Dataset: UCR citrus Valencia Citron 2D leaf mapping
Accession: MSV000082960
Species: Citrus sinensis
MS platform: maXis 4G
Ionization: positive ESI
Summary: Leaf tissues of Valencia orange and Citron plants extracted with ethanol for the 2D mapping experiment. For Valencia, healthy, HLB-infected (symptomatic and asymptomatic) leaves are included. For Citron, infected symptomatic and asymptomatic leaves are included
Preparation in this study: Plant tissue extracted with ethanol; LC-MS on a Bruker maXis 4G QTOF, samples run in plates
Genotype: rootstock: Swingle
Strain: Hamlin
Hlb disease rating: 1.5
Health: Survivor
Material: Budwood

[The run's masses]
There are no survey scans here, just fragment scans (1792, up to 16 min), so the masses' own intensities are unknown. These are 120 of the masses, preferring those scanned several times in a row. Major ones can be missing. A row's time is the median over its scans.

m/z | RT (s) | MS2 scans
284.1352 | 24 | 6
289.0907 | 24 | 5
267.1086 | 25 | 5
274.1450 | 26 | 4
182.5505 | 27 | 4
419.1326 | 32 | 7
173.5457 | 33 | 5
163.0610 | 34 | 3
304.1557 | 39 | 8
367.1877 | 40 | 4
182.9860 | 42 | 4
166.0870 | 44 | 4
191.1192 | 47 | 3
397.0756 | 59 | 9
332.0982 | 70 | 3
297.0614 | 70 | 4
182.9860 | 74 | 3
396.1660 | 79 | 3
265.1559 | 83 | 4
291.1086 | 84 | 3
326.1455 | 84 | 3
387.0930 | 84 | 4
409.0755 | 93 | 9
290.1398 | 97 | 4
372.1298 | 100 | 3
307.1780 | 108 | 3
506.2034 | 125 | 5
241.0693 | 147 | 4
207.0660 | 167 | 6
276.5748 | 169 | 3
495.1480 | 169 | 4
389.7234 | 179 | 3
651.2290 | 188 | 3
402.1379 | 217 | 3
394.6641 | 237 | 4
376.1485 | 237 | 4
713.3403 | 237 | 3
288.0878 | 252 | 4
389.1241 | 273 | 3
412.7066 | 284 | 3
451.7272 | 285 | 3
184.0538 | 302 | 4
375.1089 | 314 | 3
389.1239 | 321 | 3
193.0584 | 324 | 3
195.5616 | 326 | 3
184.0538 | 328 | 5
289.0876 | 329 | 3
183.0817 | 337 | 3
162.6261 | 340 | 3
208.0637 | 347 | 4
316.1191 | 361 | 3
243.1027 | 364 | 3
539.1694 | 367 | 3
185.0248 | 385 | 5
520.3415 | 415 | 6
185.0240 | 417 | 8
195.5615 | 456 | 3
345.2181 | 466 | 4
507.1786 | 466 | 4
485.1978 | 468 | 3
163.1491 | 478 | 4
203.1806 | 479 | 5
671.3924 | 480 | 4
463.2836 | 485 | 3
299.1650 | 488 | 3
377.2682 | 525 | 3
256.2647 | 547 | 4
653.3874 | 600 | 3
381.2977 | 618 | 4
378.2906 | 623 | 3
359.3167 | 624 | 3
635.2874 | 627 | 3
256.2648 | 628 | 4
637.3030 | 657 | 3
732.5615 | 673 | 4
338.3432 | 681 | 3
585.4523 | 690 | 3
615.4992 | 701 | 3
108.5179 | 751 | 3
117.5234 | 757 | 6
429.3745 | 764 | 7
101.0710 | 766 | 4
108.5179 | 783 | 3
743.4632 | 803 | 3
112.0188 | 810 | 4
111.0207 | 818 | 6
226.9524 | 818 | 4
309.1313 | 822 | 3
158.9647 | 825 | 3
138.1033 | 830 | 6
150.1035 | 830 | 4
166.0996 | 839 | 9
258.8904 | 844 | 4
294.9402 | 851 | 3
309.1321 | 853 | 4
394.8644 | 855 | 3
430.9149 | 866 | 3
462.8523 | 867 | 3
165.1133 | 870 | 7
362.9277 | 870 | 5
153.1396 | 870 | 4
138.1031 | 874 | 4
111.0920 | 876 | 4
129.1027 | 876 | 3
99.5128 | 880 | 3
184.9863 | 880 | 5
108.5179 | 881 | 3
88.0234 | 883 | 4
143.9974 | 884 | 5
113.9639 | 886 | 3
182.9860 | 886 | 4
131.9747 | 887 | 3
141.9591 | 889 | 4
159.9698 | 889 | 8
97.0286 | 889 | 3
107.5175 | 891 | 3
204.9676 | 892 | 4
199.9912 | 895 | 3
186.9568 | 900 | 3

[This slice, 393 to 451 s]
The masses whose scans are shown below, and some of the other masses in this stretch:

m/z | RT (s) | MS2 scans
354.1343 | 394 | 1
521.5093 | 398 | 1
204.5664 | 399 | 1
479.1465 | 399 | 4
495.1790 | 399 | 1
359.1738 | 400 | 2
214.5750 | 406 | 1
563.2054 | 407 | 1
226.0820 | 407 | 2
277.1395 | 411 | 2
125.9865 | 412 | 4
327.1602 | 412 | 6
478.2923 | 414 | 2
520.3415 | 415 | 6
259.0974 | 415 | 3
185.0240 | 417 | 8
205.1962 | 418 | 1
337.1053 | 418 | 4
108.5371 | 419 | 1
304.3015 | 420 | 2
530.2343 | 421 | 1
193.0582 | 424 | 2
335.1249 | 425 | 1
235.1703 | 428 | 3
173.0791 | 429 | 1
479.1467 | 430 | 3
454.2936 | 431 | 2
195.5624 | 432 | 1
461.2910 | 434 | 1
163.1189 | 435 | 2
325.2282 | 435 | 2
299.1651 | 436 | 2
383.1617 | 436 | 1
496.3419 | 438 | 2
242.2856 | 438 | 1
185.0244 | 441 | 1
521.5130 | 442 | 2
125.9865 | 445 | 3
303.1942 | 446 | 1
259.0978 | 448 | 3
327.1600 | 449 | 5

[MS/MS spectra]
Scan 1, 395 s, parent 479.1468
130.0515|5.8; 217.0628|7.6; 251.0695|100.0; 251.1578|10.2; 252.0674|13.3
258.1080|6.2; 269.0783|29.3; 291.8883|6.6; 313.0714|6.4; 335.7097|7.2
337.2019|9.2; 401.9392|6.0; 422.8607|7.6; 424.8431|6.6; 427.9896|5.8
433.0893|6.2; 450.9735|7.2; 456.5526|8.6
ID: The ion is C28H24NaO6+. A better scan would help confirm this.

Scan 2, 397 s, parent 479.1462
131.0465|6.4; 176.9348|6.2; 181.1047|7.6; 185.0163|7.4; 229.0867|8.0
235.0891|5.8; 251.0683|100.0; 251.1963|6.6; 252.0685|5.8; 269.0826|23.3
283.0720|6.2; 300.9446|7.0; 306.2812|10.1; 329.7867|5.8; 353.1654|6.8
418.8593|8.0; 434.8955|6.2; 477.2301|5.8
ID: The ion is C28H24NaO6+. A better scan would help confirm this.

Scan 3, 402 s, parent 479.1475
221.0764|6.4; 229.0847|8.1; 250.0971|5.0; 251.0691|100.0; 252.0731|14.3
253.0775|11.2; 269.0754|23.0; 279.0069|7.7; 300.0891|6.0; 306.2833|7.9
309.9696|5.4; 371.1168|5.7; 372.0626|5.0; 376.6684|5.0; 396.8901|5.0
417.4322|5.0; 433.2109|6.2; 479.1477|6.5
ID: The ion is C28H24NaO6+. A better scan would help confirm this.

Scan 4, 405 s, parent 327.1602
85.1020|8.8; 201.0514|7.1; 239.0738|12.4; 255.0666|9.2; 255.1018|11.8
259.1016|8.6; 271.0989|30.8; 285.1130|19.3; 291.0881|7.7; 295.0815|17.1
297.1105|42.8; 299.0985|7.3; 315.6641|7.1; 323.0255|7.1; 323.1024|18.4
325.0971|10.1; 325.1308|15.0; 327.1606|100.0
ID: Assigned ions: 297.1105 C18H17O4+, 285.1130 C17H17O4+, 255.1018 C16H15O3+. Tentative composition C20H23O4+.

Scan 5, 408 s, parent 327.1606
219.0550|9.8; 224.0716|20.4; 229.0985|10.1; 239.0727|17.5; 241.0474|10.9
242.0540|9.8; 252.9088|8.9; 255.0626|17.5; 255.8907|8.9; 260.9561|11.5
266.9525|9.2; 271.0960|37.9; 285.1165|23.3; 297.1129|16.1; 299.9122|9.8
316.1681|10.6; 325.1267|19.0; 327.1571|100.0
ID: Tentative composition C20H23O4+. A better scan would help confirm this.

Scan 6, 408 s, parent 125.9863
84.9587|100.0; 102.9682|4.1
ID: Likely calcium adduct ion: CaC3H4NO2+. A better scan would help confirm this.

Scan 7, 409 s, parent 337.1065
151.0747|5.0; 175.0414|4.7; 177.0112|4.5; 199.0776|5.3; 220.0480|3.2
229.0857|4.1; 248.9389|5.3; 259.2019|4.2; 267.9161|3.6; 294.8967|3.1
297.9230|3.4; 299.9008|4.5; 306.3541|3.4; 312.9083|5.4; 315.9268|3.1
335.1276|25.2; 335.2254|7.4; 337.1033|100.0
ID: Tentative composition C20H17O5+. A better scan would help confirm this.

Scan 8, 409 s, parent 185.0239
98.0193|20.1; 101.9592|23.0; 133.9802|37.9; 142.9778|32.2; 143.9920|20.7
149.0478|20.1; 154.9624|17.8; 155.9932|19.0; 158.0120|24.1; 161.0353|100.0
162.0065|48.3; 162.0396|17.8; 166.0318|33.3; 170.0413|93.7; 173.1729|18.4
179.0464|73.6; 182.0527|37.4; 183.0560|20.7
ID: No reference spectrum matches. No confident formula. Losses from the precursor: HCN to 158.0120, HCl to 149.0478, C3H6 to 142.9778.

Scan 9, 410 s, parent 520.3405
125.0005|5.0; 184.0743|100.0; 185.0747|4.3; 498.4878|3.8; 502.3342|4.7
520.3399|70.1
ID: Lipid: LPC 18:2 (C26H50NO7P, [M+H]+).

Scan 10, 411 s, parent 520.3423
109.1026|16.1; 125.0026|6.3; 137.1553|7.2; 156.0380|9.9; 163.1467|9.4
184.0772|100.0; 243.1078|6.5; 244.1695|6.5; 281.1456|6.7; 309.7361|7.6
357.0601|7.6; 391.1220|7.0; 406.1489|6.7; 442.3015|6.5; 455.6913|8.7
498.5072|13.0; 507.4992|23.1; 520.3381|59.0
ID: Tentatively the lipid LPC 18:2 (C26H50NO7P, [M+H]+). A better scan would help confirm this.

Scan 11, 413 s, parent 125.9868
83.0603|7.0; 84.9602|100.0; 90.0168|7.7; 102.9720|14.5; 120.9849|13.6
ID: Likely inorganic or metal-containing ion.

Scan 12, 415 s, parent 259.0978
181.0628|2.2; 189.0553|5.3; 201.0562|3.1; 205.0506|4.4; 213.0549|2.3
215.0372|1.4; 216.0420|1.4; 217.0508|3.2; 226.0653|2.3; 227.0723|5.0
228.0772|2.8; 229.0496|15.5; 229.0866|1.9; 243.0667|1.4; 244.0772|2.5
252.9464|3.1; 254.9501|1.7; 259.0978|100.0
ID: Peaks explained: 229.0496 C13H9O4+, 217.0508 C12H9O4+, 205.0506 C11H9O4+, 189.0553 C11H9O3+. Ion C15H15O4+, likely [M+H]+ of C15H14O4; structure open.
Possible structures for C15H14O4 [M+H]+ (probability):
Xanthoxyletin, COc1c2c(cc3oc(=O)ccc13)OC(C)(C)C=C2 0.24
5-Methoxyseselin, COc1cc2c(c3oc(=O)ccc13)C=CC(C)(C)O2 0.07
something else 0.69

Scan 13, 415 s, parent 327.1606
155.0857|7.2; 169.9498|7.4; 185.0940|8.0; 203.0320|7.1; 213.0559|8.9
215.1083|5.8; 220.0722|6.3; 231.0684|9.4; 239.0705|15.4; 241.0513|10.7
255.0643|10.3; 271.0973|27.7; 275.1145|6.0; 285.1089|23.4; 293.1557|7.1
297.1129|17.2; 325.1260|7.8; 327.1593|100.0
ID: Tentative composition C20H23O4+.

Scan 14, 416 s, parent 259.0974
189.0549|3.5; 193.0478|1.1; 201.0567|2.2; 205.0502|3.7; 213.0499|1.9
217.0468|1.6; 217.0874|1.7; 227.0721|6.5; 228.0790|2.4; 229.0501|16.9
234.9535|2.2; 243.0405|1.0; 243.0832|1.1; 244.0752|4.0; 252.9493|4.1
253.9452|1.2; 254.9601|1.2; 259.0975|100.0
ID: Assigned ions: 229.0501 C13H9O4+, 227.0721 C14H11O3+. Ion C15H15O4+, likely [M+H]+ of C15H14O4; structure open.
Possible structures for C15H14O4 [M+H]+ (probability):
Xanthoxyletin, COc1c2c(cc3oc(=O)ccc13)OC(C)(C)C=C2 0.07
5-Methoxyseselin, COc1cc2c(c3oc(=O)ccc13)C=CC(C)(C)O2 0.07
Alloxanthoxyletin, COc1cc2oc(=O)ccc2c2c1C=CC(C)(C)O2 0.05
something else 0.81

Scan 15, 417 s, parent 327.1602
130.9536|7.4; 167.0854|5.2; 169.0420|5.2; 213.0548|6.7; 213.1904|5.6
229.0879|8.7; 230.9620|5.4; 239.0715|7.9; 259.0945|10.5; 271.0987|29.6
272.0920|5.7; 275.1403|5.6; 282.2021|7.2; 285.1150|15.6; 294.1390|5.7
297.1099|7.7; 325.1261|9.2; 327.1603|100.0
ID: Peaks explained: 297.1099 C18H17O4+, 271.0987 C16H15O4+, 259.0945 C15H15O4+, 239.0715 C15H11O3+, 213.0548 C13H9O3+, 167.0854 C13H11+. Tentative composition C20H23O4+.

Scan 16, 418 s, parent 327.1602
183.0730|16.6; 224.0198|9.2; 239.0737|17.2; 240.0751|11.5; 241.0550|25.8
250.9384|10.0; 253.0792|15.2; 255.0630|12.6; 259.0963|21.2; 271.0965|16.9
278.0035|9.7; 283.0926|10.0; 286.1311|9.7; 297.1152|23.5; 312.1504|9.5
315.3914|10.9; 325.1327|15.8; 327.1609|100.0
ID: The ion is C20H23O4+. A better scan would help confirm this.

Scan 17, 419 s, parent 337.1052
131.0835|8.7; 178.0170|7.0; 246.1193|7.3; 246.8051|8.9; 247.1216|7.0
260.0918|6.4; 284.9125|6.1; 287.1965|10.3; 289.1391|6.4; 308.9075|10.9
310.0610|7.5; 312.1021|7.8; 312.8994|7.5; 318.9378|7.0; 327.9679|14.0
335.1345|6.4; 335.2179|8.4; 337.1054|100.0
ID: Tentative composition C20H17O5+. A better scan would help confirm this.

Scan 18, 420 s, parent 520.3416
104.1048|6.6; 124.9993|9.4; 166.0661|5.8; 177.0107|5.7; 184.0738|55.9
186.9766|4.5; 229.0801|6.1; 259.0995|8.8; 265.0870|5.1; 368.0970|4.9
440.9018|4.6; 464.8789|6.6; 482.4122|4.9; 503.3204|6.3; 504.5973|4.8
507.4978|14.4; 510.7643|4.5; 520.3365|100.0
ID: Tentatively the lipid LPC 18:2 (C26H50NO7P, [M+H]+).

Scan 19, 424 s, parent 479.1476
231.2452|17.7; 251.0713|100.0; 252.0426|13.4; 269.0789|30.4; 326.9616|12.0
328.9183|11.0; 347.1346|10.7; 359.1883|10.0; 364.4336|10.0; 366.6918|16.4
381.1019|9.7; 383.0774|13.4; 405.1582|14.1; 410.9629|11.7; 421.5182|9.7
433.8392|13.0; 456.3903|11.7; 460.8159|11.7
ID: Tentative composition C28H24NaO6+. A better scan would help confirm this. Much of the strong signal is not assigned to this ion.

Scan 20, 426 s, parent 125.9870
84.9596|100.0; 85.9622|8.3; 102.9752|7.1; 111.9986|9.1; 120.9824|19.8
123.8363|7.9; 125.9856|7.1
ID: Likely inorganic or metal-containing ion.

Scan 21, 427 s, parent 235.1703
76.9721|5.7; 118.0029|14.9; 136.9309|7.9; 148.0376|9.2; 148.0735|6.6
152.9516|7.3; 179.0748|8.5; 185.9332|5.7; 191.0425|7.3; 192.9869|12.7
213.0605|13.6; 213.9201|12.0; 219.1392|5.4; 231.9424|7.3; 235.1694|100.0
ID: Tentative composition C15H23O2+. A better scan would help confirm this.

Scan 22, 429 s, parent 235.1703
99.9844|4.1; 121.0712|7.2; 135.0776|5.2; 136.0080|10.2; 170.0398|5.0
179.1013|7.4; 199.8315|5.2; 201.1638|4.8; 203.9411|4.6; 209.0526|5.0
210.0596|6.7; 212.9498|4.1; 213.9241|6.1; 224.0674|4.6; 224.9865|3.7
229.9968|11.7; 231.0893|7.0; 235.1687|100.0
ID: The ion is C15H23O2+. A better scan would help confirm this.

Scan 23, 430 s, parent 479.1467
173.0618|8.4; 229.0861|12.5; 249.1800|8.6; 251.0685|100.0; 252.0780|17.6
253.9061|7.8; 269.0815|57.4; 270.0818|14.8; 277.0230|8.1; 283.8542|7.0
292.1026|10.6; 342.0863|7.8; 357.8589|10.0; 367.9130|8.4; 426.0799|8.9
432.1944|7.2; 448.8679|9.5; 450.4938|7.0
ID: The ion is C28H24NaO6+. A better scan would help confirm this.

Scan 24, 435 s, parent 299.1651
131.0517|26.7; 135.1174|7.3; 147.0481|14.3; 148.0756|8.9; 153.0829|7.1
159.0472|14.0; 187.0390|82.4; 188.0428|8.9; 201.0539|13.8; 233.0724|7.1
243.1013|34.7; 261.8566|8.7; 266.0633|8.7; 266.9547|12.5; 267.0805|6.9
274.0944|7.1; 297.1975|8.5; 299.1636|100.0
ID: Fragment formulas: 243.1013 C15H15O3+, 201.0539 C12H9O3+, 187.0390 C11H7O3+. Ion C19H23O3+, likely [M+H]+ of C19H22O3; structure open.
Possible structures for C19H22O3 [M+H]+ (probability):
7-hydroxy-6,8-bis(3-methylbut-2-enyl)chromen-2-one, CC(C)=CCc1cc2ccc(=O)oc2c(CC=C(C)C)c1O 0.32
7-hydroxy-5,6-bis(3-methylbut-2-enyl)chromen-2-one, CC(C)=CCc1c(O)cc2oc(=O)ccc2c1CC=C(C)C 0.05
Balsamiferone, CC(C)=CCc1cc2cc(CC=C(C)C)c(=O)oc2cc1O 0.05
something else 0.58

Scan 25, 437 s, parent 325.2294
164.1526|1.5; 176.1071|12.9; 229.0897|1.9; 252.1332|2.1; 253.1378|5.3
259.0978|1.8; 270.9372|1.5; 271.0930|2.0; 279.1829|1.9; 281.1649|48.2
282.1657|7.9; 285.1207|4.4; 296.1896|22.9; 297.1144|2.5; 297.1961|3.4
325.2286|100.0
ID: Tentative composition C21H29N2O+. A better scan would help confirm this.

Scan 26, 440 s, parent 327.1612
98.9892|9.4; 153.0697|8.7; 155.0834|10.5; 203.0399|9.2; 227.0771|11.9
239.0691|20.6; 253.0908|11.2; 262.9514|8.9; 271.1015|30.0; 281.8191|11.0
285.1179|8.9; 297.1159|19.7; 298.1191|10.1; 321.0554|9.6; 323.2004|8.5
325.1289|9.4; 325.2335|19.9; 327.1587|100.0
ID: The ion is C20H23O4+. A better scan would help confirm this.

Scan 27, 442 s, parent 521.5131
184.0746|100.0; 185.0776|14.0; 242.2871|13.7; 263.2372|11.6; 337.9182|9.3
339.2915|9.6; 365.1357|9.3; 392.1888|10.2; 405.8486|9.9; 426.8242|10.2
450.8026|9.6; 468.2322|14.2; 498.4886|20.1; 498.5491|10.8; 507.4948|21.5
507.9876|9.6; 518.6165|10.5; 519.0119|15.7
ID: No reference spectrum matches. No confident formula.

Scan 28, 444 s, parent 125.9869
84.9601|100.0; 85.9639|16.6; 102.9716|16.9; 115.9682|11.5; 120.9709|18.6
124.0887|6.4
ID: Likely calcium adduct ion: CaC3H4NO2+. A better scan would help confirm this.

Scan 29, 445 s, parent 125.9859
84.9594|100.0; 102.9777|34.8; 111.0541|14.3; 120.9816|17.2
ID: Likely calcium adduct ion: CaC3H4NO2+. A better scan would help confirm this.

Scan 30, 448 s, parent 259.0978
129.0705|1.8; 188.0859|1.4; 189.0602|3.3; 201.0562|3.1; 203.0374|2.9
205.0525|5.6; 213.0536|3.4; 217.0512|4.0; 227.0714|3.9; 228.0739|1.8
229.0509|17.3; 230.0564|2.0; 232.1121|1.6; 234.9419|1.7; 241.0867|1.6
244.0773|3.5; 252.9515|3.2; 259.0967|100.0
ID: Ion C15H15O4+, likely [M+H]+ of C15H14O4; structure open.
Possible structures for C15H14O4 [M+H]+ (probability):
Xanthoxyletin, COc1c2c(cc3oc(=O)ccc13)OC(C)(C)C=C2 0.24
5-Methoxyseselin, COc1cc2c(c3oc(=O)ccc13)C=CC(C)(C)O2 0.07
something else 0.69

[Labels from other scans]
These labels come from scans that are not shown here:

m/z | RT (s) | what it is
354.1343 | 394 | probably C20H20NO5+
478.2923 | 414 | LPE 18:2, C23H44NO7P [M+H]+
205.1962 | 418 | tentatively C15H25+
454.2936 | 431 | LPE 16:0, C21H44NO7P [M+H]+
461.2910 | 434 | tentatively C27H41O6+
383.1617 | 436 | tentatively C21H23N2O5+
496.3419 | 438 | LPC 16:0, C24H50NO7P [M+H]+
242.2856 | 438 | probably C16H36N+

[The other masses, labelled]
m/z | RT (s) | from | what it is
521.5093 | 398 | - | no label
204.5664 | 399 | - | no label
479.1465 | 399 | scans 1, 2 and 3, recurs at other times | probably C28H24NaO6+ (perhaps background, or a peak's tail)
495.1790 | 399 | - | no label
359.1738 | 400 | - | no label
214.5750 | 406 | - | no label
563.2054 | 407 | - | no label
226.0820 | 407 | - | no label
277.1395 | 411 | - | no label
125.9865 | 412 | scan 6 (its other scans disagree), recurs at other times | probably a calcium adduct ion (perhaps background, or a peak's tail)
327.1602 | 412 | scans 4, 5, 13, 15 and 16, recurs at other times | tentatively C20H23O4+ (perhaps background, or a peak's tail)
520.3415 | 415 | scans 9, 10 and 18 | LPC 18:2, C26H50NO7P [M+H]+
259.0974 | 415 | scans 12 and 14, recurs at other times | probably C15H14O4 [M+H]+ (perhaps background, or a peak's tail)
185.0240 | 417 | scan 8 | no label
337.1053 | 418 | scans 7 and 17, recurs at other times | tentatively C20H17O5+ (perhaps background, or a peak's tail)
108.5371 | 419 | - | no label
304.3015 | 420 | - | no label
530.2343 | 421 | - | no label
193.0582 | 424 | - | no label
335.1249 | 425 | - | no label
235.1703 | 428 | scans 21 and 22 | tentatively C15H23O2+
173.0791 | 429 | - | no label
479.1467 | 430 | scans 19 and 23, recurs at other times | tentatively C28H24NaO6+ (the spectrum may be mixed) (perhaps background, or a peak's tail)
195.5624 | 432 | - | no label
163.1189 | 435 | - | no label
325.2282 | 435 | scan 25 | tentatively C21H29N2O+
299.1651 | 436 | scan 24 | probably C19H22O3 [M+H]+
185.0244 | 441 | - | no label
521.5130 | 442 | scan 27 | no label
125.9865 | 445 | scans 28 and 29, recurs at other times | probably a calcium adduct ion (perhaps background, or a peak's tail)
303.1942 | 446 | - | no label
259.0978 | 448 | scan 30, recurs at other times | probably C15H14O4 [M+H]+ (perhaps background, or a peak's tail)
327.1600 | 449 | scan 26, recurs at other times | probably C20H23O4+ (perhaps background, or a peak's tail)